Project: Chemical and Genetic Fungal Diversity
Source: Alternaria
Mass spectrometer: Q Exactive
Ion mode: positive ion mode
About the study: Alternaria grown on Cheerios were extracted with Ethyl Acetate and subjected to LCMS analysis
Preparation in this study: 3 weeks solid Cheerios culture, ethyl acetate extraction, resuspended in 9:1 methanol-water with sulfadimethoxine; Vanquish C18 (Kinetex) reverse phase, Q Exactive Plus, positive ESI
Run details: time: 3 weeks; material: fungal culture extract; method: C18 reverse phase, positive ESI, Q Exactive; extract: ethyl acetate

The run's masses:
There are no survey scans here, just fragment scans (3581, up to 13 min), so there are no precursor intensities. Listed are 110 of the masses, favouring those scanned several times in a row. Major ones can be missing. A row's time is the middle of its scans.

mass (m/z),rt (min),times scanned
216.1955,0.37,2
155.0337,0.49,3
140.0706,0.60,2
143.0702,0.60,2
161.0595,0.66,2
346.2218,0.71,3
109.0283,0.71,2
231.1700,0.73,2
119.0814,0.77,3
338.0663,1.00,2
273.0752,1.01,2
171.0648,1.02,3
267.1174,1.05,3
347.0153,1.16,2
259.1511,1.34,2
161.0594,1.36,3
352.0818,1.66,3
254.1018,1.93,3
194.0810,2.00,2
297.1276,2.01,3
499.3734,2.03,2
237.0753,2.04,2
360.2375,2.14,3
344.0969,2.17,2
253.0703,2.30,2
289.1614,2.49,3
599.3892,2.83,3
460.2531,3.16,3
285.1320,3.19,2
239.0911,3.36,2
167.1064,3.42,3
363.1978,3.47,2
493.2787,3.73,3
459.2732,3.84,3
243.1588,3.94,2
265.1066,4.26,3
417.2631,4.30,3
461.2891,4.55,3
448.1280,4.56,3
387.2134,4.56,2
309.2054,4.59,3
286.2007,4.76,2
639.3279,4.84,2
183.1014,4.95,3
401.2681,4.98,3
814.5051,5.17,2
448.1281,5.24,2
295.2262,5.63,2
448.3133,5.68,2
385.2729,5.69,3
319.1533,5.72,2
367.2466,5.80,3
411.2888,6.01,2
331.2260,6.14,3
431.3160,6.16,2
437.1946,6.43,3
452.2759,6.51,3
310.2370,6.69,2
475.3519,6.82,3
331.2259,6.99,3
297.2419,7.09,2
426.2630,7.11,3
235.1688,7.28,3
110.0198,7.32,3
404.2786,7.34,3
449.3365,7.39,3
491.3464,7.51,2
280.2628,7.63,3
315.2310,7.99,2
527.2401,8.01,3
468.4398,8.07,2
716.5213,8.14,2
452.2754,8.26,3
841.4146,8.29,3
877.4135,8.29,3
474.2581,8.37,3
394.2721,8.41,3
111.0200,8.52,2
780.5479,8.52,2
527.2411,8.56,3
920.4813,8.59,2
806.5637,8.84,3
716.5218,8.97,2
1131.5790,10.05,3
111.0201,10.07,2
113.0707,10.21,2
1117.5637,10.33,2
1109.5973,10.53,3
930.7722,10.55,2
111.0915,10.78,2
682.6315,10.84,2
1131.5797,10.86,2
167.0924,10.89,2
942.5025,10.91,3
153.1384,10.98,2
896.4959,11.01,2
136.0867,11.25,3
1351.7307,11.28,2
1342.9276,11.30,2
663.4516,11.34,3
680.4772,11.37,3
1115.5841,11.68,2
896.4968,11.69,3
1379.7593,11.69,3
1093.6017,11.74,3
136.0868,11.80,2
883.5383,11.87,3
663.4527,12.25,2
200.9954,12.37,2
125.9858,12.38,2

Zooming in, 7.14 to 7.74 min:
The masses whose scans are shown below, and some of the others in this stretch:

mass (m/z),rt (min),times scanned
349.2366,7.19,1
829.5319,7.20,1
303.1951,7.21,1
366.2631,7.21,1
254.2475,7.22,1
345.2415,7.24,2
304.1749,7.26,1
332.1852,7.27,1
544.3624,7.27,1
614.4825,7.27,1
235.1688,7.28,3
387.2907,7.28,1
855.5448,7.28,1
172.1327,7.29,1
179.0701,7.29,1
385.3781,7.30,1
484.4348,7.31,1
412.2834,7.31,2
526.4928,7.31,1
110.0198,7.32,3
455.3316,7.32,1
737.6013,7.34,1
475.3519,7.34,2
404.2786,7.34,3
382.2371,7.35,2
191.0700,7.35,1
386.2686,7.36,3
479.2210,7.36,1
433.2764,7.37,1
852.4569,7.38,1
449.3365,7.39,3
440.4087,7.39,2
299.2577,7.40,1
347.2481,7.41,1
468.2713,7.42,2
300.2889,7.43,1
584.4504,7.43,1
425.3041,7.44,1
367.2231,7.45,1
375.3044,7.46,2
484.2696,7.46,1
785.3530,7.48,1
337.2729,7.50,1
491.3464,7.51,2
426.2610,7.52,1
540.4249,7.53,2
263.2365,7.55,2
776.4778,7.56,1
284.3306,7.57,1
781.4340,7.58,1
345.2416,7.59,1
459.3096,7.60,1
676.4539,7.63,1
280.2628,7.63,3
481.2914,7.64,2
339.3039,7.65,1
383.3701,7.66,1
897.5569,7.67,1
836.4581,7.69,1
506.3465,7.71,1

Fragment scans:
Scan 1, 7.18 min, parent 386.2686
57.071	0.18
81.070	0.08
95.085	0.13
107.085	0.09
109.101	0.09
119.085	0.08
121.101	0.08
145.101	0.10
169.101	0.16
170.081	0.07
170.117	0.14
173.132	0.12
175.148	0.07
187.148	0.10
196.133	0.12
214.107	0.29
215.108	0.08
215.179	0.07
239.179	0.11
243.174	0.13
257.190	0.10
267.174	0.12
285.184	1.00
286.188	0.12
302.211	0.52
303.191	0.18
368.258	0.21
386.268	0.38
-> Best ion formula, uncertain: C24H36NO3+.
Peak assignments: 386.268 = C24H36NO3+ (precursor); 368.258 = C24H34NO2+; 302.211 = C19H28NO2+; 285.184 = C19H25O2+; 267.174 = C19H23O+; 257.190 = C18H25O+; 243.174 = C17H23O+; 239.179 = C18H23+; 215.179 = C16H23+; 196.133 = C11H18NO2+; 187.148 = C14H19+; 175.148 = C13H19+; 173.132 = C13H17+; 170.117 = C9H16NO2+; 170.081 = C8H12NO3+; 169.101 = C13H13+; 145.101 = C11H13+; 121.101 = C9H13+; 119.085 = C9H11+; 109.101 = C8H13+; 107.085 = C8H11+; 95.085 = C7H11+; 81.070 = C6H9+; 57.071 = C4H9+

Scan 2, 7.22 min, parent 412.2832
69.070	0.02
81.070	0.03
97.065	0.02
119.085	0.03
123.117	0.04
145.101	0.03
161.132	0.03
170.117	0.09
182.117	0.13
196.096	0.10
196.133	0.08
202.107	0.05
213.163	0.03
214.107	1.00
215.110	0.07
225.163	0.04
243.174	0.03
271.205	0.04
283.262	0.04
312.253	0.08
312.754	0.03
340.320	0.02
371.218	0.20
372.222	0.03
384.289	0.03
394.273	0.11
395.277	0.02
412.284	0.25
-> Composition C26H38NO3+; not identified further. Much of the strong signal is not assigned to this ion.

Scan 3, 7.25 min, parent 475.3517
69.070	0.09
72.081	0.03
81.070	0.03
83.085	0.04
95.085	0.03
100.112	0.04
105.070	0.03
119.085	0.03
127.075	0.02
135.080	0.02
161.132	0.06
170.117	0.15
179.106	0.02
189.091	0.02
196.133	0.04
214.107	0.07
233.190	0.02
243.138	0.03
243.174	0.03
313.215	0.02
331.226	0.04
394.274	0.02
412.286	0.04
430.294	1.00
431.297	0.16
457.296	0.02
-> Best ion formula, uncertain: C28H47N2O4+.
Peak assignments: 430.294 = C26H40NO4+; 214.107 = C10H16NO4+; 170.117 = C9H16NO2+; 161.132 = C12H17+; 100.112 = C6H14N+; 69.070 = C5H9+

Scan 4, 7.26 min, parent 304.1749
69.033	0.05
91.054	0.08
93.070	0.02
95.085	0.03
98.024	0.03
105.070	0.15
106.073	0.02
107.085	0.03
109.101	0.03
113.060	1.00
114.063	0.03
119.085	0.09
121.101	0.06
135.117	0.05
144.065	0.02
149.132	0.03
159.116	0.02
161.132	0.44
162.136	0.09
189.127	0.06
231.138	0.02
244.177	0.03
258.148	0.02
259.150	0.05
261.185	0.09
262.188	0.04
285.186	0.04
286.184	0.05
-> [M+NH4]+ of C14H22O6; best candidate, uncertain: C=C(C)C(=O)OCCOCCOCCOC(=O)C(=C)C.
Peak assignments: 189.127 = C13H17O+; 161.132 = C12H17+; 135.117 = C10H15+; 121.101 = C9H13+; 119.085 = C9H11+; 113.060 = C6H9O2+; 105.070 = C8H9+; 91.054 = C7H7+; 69.033 = C4H5O+
Chance of each structure for C14H22O6 [M+NH4]+: C=C(C)C(=O)OCCOCCOCCOC(=O)C(=C)C: 67%; not listed: 33%

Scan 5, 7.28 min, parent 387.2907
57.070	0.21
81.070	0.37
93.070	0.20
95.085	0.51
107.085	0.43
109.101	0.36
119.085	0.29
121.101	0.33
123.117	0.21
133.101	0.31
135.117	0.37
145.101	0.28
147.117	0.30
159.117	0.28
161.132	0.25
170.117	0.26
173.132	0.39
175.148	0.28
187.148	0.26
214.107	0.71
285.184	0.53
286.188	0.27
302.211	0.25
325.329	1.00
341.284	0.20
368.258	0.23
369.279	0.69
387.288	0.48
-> Composition C25H39O3+; not identified further.
Peak assignments: 387.288 = C25H39O3+ (precursor); 369.279 = C25H37O2+; 341.284 = C24H37O+; 285.184 = C19H25O2+; 187.148 = C14H19+; 175.148 = C13H19+; 173.132 = C13H17+; 161.132 = C12H17+; 159.117 = C12H15+; 147.117 = C11H15+; 145.101 = C11H13+; 135.117 = C10H15+; 133.101 = C10H13+; 123.117 = C9H15+; 121.101 = C9H13+; 119.085 = C9H11+; 109.101 = C8H13+; 107.085 = C8H11+; 95.085 = C7H11+; 93.070 = C7H9+; 81.070 = C6H9+; 57.070 = C4H9+

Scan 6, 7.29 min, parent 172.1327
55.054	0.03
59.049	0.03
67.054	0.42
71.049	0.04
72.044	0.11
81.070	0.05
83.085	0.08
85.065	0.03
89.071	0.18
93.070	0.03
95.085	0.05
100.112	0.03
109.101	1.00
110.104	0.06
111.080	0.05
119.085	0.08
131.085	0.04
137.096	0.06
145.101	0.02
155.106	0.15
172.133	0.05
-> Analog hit: FA 9:2 | [M+H]+ | delta +17.0265 | +H3N. Ion formula C9H18NO2+. The formula is firmer than the structure.
Peak assignments: 172.133 = C9H18NO2+ (precursor); 155.106 = C9H15O2+; 137.096 = C9H13O+; 119.085 = C9H11+; 111.080 = C7H11O+; 109.101 = C8H13+; 100.112 = C6H14N+; 95.085 = C7H11+; 93.070 = C7H9+; 85.065 = C5H9O+; 83.085 = C6H11+; 81.070 = C6H9+; 71.049 = C4H7O+; 67.054 = C5H7+; 59.049 = C3H7O+; 55.054 = C4H7+

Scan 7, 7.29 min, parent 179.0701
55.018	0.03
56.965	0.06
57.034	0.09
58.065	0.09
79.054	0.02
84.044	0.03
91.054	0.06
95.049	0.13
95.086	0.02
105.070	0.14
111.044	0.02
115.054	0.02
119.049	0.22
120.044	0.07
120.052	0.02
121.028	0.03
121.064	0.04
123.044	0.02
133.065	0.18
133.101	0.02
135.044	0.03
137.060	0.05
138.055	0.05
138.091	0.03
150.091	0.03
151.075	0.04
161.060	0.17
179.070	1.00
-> C10H11O3+; most likely C10H10O3 as [M+H]+. No structure assigned.
Peak assignments: 179.070 = C10H11O3+ (precursor); 161.060 = C10H9O2+; 151.075 = C9H11O2+; 137.060 = C8H9O2+; 135.044 = C8H7O2+; 133.065 = C9H9O+; 123.044 = C7H7O2+; 121.064 = C8H9O+; 121.028 = C7H5O2+; 119.049 = C8H7O+; 115.054 = C9H7+; 111.044 = C6H7O2+; 105.070 = C8H9+; 95.086 = C7H11+; 95.049 = C6H7O+; 91.054 = C7H7+; 79.054 = C6H7+; 57.034 = C3H5O+; 55.018 = C3H3O+

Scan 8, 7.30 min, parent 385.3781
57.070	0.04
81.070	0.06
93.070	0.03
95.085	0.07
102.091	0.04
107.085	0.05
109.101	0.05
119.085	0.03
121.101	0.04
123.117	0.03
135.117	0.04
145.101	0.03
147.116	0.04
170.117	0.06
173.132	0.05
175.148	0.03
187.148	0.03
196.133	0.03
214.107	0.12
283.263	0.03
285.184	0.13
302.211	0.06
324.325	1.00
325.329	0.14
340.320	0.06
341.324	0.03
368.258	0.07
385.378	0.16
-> [M+H]+ of C23H48N2O2; a weak lead is N,N-dimethyl-3-(octadecanoylamino)propan-1-amine oxide, CCCCCCCCCCCCCCCCCC(=O)NCCC[N+](C)(C)[O-] or something close to it. A better scan would help confirm this.
Peak assignments: 385.378 = C23H49N2O2+ (precursor); 340.320 = C21H42NO2+; 324.325 = C21H42NO+; 173.132 = C13H17+; 170.117 = C9H16NO2+; 121.101 = C9H13+; 109.101 = C8H13+; 107.085 = C8H11+; 95.085 = C7H11+; 81.070 = C6H9+; 57.070 = C4H9+

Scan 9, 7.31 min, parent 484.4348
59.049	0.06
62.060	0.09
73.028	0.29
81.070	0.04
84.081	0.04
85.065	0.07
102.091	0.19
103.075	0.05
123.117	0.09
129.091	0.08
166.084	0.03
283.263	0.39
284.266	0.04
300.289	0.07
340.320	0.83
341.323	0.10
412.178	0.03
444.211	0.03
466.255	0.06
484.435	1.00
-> Best ion formula, uncertain: C29H58NO4+.
Peak assignments: 484.435 = C29H58NO4+ (precursor); 340.320 = C21H42NO2+; 300.289 = C18H38NO2+; 283.263 = C18H35O2+; 129.091 = C7H13O2+; 123.117 = C9H15+; 103.075 = C5H11O2+; 102.091 = C5H12NO+; 85.065 = C5H9O+; 84.081 = C5H10N+; 81.070 = C6H9+; 73.028 = C3H5O2+; 62.060 = C2H8NO+; 59.049 = C3H7O+

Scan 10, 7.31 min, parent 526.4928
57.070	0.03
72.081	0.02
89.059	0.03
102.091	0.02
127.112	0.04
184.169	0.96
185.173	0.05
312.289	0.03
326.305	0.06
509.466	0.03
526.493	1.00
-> C31H64N3O3+; most likely C31H63N3O3 as [M+H]+. No structure assigned.
Peak assignments: 526.493 = C31H64N3O3+ (precursor); 326.305 = C20H40NO2+; 184.169 = C11H22NO+; 127.112 = C8H15O+
Chance of each structure for C31H63N3O3 [M+H]+: CCCCCCCC(=O)NCCCNCCCCNC(=O)CCCCCCCCCCCCCCCO (in silico): 6%; CCCCCCCCCCCCCC(O)CC(=O)NCCCCNCCCNC(=O)CCCCCCC (in silico): 4%; not listed: 90%

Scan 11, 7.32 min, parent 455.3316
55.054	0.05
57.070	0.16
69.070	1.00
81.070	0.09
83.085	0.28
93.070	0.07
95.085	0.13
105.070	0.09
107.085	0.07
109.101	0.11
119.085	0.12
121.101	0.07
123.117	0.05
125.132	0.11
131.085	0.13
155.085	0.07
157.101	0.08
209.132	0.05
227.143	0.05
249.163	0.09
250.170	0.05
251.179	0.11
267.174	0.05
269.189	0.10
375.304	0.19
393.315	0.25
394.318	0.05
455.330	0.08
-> Fragments with one fitting formula: 157.101 C12H13+, 155.085 C12H11+, 131.085 C10H11+, 125.132 C9H17+, 123.117 C9H15+, 121.101 C9H13+, 119.085 C9H11+, 109.101 C8H13+, 107.085 C8H11+, 105.070 C8H9+, 95.085 C7H11+, 93.070 C7H9+, 83.085 C6H11+, 81.070 C6H9+, 69.070 C5H9+, 57.070 C4H9+. Tentative formulas, best first: C33H43O+, score 0.31. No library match.

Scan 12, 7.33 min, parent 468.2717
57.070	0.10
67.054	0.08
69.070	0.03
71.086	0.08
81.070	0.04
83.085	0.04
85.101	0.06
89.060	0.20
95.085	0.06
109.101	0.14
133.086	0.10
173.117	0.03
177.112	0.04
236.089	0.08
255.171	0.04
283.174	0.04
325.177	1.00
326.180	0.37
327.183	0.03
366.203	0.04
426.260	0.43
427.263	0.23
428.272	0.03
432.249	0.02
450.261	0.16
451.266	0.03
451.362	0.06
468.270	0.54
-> Best ion formula, uncertain: C26H39NNaO5+.
Peak assignments: 468.270 = C26H39NNaO5+ (precursor); 450.261 = C26H37NNaO4+; 426.260 = C24H37NNaO4+; 325.177 = C19H26NaO3+; 236.089 = C10H15NNaO4+; 109.101 = C8H13+; 95.085 = C7H11+; 85.101 = C6H13+; 81.070 = C6H9+; 71.086 = C5H11+; 67.054 = C5H7+; 57.070 = C4H9+

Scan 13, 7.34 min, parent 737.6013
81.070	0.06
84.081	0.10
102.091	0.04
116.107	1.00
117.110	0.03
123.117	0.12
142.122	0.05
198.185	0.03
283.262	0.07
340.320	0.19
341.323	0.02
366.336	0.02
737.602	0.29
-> Tentative formulas, best first: C43H81N2O7+, score 0.73. Under C43H81N2O7+: assigned product ions: 340.320 C21H42NO2+, 283.262 C18H35O2+, 142.122 C8H16NO+, 123.117 C9H15+, 116.107 C6H14NO+, 84.081 C5H10N+, 81.070 C6H9+. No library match.

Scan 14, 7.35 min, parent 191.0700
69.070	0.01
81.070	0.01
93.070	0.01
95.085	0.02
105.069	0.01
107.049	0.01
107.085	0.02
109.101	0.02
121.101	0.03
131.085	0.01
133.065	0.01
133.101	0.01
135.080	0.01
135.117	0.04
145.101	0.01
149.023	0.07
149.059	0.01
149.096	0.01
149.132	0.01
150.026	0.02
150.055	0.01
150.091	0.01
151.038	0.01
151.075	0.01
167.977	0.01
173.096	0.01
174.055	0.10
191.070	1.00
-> Probably not a sample metabolite as such: calcium adduct ion, CaC5H15N2O3+. A better scan would help confirm this.

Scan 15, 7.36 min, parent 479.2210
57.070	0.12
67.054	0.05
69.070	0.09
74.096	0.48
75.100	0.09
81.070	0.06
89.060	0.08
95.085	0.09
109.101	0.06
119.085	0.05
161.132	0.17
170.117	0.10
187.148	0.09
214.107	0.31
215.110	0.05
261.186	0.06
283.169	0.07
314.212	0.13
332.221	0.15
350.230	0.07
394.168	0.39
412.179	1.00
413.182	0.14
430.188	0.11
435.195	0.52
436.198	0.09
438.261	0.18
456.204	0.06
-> Fragments with one fitting formula: 170.117 C9H16NO2+, 161.132 C12H17+, 119.085 C9H11+, 109.101 C8H13+, 95.085 C7H11+, 89.060 C4H9O2+, 81.070 C6H9+, 74.096 C4H12N+, 69.070 C5H9+, 67.054 C5H7+, 57.070 C4H9+. No formula scored well. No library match.

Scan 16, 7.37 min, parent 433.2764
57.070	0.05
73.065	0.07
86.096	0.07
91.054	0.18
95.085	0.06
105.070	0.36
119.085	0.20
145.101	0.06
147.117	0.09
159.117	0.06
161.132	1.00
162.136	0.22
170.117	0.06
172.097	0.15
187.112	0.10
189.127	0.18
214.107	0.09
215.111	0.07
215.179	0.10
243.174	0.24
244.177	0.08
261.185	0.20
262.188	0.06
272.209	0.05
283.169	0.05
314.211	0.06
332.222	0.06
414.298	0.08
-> Fragments with one fitting formula: 172.097 C8H14NO3+, 170.117 C9H16NO2+, 161.132 C12H17+, 159.117 C12H15+, 147.117 C11H15+, 145.101 C11H13+, 119.085 C9H11+, 105.070 C8H9+, 95.085 C7H11+, 91.054 C7H7+, 86.096 C5H12N+, 73.065 C4H9O+, 57.070 C4H9+. Commonly read as 91.054 (benzyl or tropylium), though other structures fit. No formula scored well. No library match.

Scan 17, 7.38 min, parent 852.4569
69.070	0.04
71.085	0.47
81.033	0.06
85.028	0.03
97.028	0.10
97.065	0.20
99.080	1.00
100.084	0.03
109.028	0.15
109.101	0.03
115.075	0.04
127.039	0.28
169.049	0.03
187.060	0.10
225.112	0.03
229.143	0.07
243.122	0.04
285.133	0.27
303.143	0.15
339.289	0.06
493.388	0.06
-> Best ion formula, uncertain: C40H70NO18+. Another ion of the same compound would help confirm this.
Peak assignments: 493.388 = C30H53O5+; 339.289 = C21H39O3+; 303.143 = C14H23O7+; 285.133 = C14H21O6+; 243.122 = C12H19O5+; 229.143 = C12H21O4+; 187.060 = C8H11O5+; 127.039 = C6H7O3+; 109.028 = C6H5O2+; 99.080 = C6H11O+; 97.065 = C6H9O+; 97.028 = C5H5O2+; 81.033 = C5H5O+; 71.085 = C5H11+

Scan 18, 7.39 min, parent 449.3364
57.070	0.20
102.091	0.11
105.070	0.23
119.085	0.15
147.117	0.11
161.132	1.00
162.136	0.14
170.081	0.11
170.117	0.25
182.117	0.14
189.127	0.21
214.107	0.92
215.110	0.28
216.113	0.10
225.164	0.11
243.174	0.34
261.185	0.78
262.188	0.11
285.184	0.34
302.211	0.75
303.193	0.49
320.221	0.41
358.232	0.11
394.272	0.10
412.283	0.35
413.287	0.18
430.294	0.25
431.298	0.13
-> Fragments with one fitting formula: 170.117 C9H16NO2+, 170.081 C8H12NO3+, 161.132 C12H17+, 147.117 C11H15+, 119.085 C9H11+, 105.070 C8H9+, 102.091 C5H12NO+, 57.070 C4H9+. Tentative formulas, best first: C26H45N2O4+, score 0.32. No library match.

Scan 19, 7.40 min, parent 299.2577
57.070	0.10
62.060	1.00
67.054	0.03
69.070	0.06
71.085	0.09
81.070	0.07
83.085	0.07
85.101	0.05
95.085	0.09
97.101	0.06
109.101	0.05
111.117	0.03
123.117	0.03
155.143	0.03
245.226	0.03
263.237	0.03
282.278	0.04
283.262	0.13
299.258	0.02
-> Composition C18H35O3+; not identified further. A better scan would help confirm this. Much of the strong signal is not assigned to this ion.

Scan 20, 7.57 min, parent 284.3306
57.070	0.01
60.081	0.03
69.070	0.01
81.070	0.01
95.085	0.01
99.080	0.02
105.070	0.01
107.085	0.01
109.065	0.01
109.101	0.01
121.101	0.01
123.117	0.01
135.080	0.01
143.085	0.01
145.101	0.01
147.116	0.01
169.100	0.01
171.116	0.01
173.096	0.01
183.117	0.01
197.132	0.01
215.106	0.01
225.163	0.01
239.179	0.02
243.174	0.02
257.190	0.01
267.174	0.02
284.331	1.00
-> Composition C19H42N+; not identified further. A better scan would help confirm this.

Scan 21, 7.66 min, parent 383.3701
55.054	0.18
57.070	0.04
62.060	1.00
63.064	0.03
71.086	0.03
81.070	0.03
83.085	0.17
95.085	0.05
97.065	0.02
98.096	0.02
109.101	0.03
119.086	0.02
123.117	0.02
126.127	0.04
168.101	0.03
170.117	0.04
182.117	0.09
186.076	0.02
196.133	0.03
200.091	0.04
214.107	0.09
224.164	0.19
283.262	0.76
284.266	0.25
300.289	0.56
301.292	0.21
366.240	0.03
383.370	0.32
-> Fragments with one fitting formula: 83.085 C6H11+, 62.060 C2H8NO+, 55.054 C4H7+. No formula scored well. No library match.

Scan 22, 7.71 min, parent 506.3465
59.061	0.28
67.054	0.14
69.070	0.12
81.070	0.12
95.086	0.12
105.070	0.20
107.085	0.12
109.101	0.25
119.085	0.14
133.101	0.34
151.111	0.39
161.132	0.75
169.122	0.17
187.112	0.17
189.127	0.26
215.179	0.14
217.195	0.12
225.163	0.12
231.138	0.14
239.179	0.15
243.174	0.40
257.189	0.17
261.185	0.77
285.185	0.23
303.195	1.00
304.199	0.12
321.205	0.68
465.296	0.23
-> Best ion formula, uncertain: C29H48NO6+.
Peak assignments: 321.205 = C19H29O4+; 303.195 = C19H27O3+; 285.185 = C19H25O2+; 261.185 = C17H25O2+; 257.189 = C18H25O+; 243.174 = C17H23O+; 239.179 = C18H23+; 231.138 = C15H19O2+; 225.163 = C17H21+; 217.195 = C16H25+; 215.179 = C16H23+; 189.127 = C13H17O+; 187.112 = C13H15O+; 169.122 = C10H17O2+; 161.132 = C12H17+; 151.111 = C10H15O+; 133.101 = C10H13+; 119.085 = C9H11+; 109.101 = C8H13+; 107.085 = C8H11+; 105.070 = C8H9+; 95.086 = C7H11+; 81.070 = C6H9+; 69.070 = C5H9+; 67.054 = C5H7+
Chance of each structure for C29H44O6 [M+NH4]+: CC(=O)OC1CC2C3(C)CCC4C(C)(C)CCCC4(C)C3CC(O)C2(C)C2C1=COC2OC(C)=O: 18%; not listed: 82%

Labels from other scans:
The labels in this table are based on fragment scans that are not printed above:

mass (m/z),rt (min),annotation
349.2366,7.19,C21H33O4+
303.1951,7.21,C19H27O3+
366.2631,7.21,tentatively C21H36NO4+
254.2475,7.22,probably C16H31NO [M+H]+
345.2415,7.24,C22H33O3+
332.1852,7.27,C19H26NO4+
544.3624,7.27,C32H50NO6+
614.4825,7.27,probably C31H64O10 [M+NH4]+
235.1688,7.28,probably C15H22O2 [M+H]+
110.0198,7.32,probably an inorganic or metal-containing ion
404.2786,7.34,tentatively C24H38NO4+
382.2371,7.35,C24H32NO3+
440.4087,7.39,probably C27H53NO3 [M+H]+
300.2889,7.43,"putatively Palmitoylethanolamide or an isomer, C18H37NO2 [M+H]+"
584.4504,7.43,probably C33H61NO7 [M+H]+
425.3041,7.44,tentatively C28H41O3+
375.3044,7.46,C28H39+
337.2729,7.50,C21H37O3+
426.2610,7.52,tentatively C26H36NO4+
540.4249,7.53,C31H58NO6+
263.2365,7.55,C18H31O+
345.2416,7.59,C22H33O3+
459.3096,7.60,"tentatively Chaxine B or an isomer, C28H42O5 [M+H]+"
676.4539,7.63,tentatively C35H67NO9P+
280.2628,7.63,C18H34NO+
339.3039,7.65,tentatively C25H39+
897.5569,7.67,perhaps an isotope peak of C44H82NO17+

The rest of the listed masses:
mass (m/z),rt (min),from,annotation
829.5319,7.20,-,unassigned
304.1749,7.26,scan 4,"tentatively C=C(C)C(=O)OCCOCCOCCOC(=O)C(=C)C, C14H22O6 [M+NH4]+, usually a lab contaminant"
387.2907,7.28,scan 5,C25H39O3+
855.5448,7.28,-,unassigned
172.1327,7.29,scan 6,C9H18NO2+
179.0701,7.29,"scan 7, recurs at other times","probably C10H10O3 [M+H]+ (perhaps background, or a peak's tail)"
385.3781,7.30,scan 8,"tentatively N,N-dimethyl-3-(octadecanoylamino)propan-1-amine oxide or an isomer, C23H48N2O2 [M+H]+, usually a lab contaminant"
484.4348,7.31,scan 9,tentatively C29H58NO4+
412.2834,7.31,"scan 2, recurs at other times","probably C26H38NO3+ (the spectrum may be mixed) (perhaps background, or a peak's tail)"
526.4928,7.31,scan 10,probably C31H63N3O3 [M+H]+
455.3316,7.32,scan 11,unassigned
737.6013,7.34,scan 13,unassigned
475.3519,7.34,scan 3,tentatively C28H47N2O4+
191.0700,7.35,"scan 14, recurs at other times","probably a calcium adduct ion (perhaps background, or a peak's tail)"
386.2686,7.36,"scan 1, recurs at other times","tentatively C24H36NO3+ (perhaps background, or a peak's tail)"
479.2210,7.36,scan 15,unassigned
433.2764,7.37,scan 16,unassigned
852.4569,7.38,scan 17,tentatively C40H70NO18+
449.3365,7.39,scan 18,unassigned
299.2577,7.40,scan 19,probably C18H35O3+ (the spectrum may be mixed)
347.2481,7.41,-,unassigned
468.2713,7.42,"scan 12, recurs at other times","tentatively C26H39NNaO5+ (perhaps background, or a peak's tail)"
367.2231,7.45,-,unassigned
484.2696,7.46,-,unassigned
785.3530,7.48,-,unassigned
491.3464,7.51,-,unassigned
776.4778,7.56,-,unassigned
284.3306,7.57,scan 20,probably C19H42N+
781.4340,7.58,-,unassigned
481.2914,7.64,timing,probably [M+Na]+ of the molecule that gives 459.3096 (tentatively Chaxine B or an isomer)
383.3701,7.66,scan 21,unassigned
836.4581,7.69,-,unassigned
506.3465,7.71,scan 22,tentatively C29H48NO6+

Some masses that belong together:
- At 7.60 min, 2 masses probably come from one molecule, tentatively Chaxine B or an isomer (C28H42O5): 459.3096 [M+H]+ and 481.2914 [M+Na]+.